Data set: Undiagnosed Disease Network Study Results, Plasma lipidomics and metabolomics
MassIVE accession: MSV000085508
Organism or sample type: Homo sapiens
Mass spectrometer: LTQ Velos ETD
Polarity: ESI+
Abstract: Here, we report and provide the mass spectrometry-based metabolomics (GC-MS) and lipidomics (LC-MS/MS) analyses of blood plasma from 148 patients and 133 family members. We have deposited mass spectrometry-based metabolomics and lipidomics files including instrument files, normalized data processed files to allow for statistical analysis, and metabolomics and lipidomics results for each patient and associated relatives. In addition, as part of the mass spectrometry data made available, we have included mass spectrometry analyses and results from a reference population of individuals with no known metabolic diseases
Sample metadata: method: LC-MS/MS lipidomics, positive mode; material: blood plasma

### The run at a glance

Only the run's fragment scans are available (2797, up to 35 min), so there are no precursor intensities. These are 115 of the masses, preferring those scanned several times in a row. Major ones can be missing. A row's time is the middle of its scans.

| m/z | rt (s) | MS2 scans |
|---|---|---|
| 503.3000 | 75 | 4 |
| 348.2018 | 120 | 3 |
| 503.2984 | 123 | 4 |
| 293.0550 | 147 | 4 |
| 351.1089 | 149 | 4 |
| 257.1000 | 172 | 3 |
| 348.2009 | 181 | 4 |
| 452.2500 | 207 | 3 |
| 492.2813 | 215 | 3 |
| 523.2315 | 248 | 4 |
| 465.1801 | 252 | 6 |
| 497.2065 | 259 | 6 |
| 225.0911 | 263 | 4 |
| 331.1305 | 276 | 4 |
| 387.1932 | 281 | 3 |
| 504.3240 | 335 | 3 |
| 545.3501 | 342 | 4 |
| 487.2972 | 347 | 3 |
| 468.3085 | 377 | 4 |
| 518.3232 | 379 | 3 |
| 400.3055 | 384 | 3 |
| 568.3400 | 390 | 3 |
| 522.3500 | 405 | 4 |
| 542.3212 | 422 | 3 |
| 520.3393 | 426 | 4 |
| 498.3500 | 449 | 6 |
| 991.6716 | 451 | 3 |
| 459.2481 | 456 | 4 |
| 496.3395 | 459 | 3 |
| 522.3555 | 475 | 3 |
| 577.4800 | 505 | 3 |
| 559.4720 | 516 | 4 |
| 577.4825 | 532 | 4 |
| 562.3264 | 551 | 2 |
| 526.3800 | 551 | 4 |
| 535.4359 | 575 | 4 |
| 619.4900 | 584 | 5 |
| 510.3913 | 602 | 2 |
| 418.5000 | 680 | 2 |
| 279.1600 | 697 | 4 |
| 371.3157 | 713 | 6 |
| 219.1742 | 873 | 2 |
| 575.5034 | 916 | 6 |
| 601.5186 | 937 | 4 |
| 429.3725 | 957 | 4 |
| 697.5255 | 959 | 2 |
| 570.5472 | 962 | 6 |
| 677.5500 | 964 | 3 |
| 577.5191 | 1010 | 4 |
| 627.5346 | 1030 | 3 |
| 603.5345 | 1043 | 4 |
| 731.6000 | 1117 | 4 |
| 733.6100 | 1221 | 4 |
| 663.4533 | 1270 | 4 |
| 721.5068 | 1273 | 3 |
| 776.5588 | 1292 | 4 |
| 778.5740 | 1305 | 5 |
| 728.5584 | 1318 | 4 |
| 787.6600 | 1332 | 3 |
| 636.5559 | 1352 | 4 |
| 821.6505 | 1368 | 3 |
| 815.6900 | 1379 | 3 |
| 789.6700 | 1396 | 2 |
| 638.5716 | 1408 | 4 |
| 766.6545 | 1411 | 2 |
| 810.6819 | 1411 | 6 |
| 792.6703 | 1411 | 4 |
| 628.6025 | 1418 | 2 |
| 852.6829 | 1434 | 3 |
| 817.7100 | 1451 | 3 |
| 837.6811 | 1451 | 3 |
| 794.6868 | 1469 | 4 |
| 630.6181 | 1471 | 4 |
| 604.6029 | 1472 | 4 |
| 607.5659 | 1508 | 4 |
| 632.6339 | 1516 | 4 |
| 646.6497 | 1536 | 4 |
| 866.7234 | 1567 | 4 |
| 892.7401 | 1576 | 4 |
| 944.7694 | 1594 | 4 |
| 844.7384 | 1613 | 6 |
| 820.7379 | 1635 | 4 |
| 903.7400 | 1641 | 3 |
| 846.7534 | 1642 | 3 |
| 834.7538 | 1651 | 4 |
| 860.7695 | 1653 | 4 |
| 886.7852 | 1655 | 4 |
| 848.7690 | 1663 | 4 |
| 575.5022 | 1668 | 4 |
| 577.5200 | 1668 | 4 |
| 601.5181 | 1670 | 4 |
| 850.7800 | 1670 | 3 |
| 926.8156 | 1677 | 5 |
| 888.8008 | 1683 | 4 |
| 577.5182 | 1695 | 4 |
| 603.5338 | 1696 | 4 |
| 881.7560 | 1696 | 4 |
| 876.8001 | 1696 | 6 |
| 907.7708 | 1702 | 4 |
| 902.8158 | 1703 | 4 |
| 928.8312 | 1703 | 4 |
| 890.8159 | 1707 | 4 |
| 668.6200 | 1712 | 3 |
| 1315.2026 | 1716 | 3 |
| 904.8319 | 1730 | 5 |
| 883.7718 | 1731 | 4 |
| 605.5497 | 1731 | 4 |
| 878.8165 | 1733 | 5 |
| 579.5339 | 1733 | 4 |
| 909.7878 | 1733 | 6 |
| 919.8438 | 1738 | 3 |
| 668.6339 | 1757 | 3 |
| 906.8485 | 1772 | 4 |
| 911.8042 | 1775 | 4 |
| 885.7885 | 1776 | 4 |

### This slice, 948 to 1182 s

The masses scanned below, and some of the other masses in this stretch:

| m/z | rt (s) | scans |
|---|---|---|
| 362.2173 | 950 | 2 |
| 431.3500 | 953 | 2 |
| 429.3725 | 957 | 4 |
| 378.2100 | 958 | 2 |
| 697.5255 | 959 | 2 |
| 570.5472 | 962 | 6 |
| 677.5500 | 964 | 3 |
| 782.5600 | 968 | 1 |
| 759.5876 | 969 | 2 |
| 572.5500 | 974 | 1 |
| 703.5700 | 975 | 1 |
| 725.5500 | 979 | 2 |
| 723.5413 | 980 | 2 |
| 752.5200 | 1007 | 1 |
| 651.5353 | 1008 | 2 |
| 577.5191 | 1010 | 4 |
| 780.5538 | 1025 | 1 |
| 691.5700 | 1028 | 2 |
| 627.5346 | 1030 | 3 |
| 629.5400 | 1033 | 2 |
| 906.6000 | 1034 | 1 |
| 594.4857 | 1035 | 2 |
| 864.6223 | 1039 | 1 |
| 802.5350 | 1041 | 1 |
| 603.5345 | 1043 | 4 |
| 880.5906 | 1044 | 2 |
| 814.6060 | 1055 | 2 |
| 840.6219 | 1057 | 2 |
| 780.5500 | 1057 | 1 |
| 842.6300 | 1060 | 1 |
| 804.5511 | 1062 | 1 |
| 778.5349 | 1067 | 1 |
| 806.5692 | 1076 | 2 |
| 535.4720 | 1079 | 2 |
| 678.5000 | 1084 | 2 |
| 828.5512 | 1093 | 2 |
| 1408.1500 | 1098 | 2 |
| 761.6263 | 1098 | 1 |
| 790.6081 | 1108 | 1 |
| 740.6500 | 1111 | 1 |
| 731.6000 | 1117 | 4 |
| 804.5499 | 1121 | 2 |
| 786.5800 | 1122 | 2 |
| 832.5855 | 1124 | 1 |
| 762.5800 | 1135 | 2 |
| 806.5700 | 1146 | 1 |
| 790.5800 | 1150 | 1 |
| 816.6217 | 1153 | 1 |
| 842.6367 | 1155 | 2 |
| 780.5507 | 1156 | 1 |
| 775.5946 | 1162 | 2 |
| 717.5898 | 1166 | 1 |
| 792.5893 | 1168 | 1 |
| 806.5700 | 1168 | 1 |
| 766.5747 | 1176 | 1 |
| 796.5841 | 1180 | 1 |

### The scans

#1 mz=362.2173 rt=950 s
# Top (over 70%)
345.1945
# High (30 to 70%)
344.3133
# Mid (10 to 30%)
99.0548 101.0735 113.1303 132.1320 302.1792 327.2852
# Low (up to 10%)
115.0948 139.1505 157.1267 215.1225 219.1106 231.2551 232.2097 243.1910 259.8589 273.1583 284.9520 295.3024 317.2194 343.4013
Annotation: The ion is C17H32NO7+. This scan alone may not settle the call. Much of the strong signal is not assigned to this ion.

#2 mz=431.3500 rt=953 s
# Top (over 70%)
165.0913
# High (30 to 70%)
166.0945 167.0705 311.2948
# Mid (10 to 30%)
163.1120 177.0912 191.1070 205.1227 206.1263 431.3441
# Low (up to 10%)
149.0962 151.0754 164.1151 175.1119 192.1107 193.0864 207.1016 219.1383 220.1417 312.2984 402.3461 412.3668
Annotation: Ion formula probably C28H47O3+. This scan alone may not settle the call.
Candidates for C28H46O3 [M+H]+, with the chance of each: CC(=CCC1=C(O)C(C)=C(C)C(=O)C1=O)CCCC(C)CCCC(C)CCCC(C)C: 16% | CC1=C(C)C2=C(CCC(C)(CCCC(C)CCCC(C)CCCC(C)C)O2)C(=O)C1=O: 12% | none of these: 72%
Peak formulas, by exact mass: 311.2948 C20H39O2+ | 219.1383 C14H19O2+ | 207.1016 C12H15O3+ | 205.1227 C13H17O2+ | 193.0864 C11H13O3+ | 191.1070 C12H15O2+ | 177.0912 C11H13O2+ | 175.1119 C12H15O+ | 167.0705 C9H11O3+ | 165.0913 C10H13O2+ | 163.1120 C11H15O+ | 151.0754 C9H11O2+ | 149.0962 C10H13O+

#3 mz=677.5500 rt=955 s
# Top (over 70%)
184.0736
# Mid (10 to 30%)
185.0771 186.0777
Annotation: Likely inorganic or metal-containing ion. This scan alone may not settle the call.

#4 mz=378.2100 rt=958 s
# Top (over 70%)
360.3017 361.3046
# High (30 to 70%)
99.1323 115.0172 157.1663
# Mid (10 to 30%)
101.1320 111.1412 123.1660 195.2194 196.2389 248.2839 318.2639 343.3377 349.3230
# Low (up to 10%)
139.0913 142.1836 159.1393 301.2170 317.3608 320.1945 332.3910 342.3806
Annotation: Fragments with one fitting formula: 101.1320 C7H17+.

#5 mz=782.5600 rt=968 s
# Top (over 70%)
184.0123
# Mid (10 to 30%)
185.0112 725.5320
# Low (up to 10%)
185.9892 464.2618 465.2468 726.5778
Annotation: Ion formula probably C44H79NO8P+. What was isolated is the M+2 isotope of that ion.

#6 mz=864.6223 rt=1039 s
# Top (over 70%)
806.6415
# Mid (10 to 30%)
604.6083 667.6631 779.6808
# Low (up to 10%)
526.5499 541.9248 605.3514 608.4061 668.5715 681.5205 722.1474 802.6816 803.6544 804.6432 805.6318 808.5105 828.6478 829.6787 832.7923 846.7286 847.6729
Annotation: Ion formula probably C46H90NO11S+.

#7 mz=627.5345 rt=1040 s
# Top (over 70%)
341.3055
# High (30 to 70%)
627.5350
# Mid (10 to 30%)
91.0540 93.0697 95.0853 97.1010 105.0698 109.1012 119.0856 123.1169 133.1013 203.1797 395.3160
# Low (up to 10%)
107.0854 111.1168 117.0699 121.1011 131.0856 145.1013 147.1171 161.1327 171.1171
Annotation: Ion formula probably C41H71O4+.
Peak formulas, by exact mass: 627.5350 precursor | 395.3160 C24H43O4+ | 341.3055 C21H41O3+ | 203.1797 C15H23+ | 171.1171 C13H15+ | 161.1327 C12H17+ | 147.1171 C11H15+ | 145.1013 C11H13+ | 133.1013 C10H13+ | 131.0856 C10H11+ | 123.1169 C9H15+ | 121.1011 C9H13+ | 119.0856 C9H11+ | 117.0699 C9H9+ | 111.1168 C8H15+ | 109.1012 C8H13+ | 107.0854 C8H11+ | 105.0698 C8H9+ | 97.1010 C7H13+ | 95.0853 C7H11+ | 93.0697 C7H9+ | 91.0540 C7H7+

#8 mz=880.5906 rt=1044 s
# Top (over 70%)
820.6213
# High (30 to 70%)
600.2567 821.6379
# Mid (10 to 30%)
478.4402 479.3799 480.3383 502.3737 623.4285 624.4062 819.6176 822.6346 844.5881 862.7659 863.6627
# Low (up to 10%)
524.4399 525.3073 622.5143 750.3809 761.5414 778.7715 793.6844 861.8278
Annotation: Ion formula probably C45H87NO13P+. This scan alone may not settle the call.

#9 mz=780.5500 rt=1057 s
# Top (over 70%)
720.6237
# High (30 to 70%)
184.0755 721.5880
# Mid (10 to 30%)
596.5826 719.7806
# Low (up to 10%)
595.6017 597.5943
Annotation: Ion formula probably C44H79NO8P+. This scan alone may not settle the call. Much of the strong signal is not assigned to this ion.

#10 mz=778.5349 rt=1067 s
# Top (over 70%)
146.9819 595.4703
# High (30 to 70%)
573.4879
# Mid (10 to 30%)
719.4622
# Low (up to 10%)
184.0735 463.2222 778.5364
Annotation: Ion formula probably C42H78NNaO8P+.
Peak formulas, by exact mass: 778.5364 precursor | 719.4622 C39H69NaO8P+ | 463.2222 C23H37NaO6P+ | 146.9819 C2H5NaO4P+

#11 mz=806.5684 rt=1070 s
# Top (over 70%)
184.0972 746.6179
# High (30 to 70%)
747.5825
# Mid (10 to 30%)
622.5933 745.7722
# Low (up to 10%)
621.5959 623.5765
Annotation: Ion formula probably C46H81NO8P+. This scan alone may not settle the call.

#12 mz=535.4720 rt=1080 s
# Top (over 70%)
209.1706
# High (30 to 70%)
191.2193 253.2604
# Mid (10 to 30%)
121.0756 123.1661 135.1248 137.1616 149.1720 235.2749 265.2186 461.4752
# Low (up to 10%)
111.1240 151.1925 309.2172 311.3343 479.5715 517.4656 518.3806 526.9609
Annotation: The ion is C34H63O4+. This scan alone may not settle the call. Much of the strong signal is not assigned to this ion.

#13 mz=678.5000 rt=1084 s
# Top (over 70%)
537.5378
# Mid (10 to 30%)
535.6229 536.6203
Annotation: Likely inorganic or metal-containing ion.

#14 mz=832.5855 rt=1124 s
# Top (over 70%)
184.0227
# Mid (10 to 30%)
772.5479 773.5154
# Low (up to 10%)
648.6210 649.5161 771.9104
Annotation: The ion is C48H83NO8P+. This scan alone may not settle the call.

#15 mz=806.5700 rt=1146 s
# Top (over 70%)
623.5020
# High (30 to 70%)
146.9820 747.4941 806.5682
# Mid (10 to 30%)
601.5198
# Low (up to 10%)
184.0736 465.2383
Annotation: Probably PC 36:3, C44H82NO8P, as [M+Na]+.
Peak formulas, by exact mass: 806.5682 precursor | 747.4941 C41H73NaO8P+ | 601.5198 C39H69O4+ | 146.9820 C2H5NaO4P+

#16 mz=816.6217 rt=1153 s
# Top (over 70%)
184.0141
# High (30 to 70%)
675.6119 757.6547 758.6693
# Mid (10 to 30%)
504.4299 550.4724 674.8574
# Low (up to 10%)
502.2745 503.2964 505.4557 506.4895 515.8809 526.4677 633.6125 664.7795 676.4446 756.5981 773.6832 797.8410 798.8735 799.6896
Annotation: Ion formula probably C44H87N3O8P+. Another ion of the same compound would help confirm this.

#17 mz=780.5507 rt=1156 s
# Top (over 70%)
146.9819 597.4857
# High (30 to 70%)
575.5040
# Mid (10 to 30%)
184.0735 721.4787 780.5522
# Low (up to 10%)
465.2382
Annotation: C42H80NNaO8P+; most likely C42H80NO8P as [M+Na]+. No structure assigned.
Peak formulas, by exact mass: 780.5522 precursor | 721.4787 C39H71NaO8P+ | 575.5040 C37H67O4+ | 465.2382 C23H39NaO6P+ | 146.9819 C2H5NaO4P+

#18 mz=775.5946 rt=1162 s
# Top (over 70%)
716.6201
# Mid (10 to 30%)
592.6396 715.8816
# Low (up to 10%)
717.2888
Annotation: Ion formula probably C42H84N2O8P+. This scan alone may not settle the call.

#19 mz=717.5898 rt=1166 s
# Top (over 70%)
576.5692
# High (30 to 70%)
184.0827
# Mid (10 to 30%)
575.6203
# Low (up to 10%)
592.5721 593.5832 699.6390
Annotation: Probably SM 35:1;O2, C40H81N2O6P, as [M+H]+. This scan alone may not settle the call.
Peak formulas, by exact mass: 576.5692 C38H74NO2+

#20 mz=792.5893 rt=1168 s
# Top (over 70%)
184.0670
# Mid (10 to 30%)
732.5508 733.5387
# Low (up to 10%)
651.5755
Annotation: Ion formula probably C46H83NO7P+. This scan alone may not settle the call. Much of the strong signal is not assigned to this ion.

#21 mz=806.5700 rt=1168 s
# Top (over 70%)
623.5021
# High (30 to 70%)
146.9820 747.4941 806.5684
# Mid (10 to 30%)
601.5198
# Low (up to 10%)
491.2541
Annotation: Probably PC 36:3, C44H82NO8P, as [M+Na]+.
Peak formulas, by exact mass: 806.5684 precursor | 747.4941 C41H73NaO8P+ | 601.5198 C39H69O4+ | 146.9820 C2H5NaO4P+

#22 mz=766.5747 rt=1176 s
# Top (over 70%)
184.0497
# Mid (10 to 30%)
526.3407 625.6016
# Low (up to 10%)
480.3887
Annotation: Ion formula probably C44H81NO7P+. This scan alone may not settle the call.
Peak formulas, by exact mass: 526.3407 C29H51O6P+•

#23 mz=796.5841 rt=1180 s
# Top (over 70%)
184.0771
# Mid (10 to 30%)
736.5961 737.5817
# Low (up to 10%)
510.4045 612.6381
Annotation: The ion is C45H83NO8P+. This scan alone may not settle the call.

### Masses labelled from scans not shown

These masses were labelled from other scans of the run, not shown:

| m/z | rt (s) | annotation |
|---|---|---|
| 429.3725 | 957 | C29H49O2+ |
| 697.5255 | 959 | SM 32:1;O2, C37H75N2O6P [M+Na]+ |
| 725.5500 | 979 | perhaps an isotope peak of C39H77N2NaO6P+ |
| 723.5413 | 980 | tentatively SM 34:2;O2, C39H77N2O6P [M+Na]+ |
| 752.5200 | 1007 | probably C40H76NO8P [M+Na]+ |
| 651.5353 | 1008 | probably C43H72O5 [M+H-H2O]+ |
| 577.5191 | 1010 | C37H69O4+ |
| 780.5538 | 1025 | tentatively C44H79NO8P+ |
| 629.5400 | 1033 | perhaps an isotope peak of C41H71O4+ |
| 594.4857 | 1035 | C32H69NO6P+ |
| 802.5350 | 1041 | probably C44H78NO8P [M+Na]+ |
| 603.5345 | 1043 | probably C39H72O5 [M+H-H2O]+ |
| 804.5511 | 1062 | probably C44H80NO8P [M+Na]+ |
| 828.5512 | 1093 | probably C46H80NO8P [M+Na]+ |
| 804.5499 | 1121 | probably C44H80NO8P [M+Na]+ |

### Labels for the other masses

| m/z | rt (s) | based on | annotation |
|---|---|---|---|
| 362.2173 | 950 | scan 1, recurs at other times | probably C17H32NO7+ (the spectrum may be mixed) (perhaps background, or a peak's tail) |
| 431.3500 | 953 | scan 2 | tentatively C28H47O3+ |
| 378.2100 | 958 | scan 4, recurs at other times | not assigned (perhaps background, or a peak's tail) |
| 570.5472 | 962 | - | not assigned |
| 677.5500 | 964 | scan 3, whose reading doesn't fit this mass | not assigned |
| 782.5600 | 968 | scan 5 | perhaps an isotope peak of C44H79NO8P+ |
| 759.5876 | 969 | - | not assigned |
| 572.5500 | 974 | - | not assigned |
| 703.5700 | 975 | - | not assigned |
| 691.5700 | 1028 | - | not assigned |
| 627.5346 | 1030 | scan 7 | tentatively C41H71O4+ |
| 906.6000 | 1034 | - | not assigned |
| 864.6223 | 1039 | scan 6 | tentatively C46H90NO11S+ |
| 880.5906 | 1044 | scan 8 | tentatively C45H87NO13P+ |
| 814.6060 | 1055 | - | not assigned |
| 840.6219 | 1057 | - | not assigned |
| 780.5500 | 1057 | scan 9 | tentatively C44H79NO8P+ (the spectrum may be mixed) |
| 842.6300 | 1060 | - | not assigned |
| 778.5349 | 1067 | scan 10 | tentatively C42H78NNaO8P+ |
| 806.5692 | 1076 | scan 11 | tentatively C46H81NO8P+ |
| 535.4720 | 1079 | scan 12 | probably C34H63O4+ (the spectrum may be mixed) |
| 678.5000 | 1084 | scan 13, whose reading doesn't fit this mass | not assigned |
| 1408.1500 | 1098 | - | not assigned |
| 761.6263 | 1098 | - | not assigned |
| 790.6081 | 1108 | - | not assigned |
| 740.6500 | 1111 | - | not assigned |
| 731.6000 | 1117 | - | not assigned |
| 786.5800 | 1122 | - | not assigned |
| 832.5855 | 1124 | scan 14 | probably C48H83NO8P+ |
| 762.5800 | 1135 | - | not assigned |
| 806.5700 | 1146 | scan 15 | likely PC 36:3, C44H82NO8P [M+Na]+ |
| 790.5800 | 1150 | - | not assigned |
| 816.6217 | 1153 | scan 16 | tentatively C44H87N3O8P+ |
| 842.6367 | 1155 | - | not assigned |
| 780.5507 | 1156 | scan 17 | probably C42H80NO8P [M+Na]+ |
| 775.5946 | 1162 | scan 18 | tentatively C42H84N2O8P+ |
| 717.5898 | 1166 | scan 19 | likely SM 35:1;O2, C40H81N2O6P [M+H]+ |
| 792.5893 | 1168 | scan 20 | tentatively C46H83NO7P+ (the spectrum may be mixed) |
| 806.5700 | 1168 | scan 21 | likely PC 36:3, C44H82NO8P [M+Na]+ |
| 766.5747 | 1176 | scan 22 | tentatively C44H81NO7P+ |
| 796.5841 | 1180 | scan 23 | probably C45H83NO8P+ |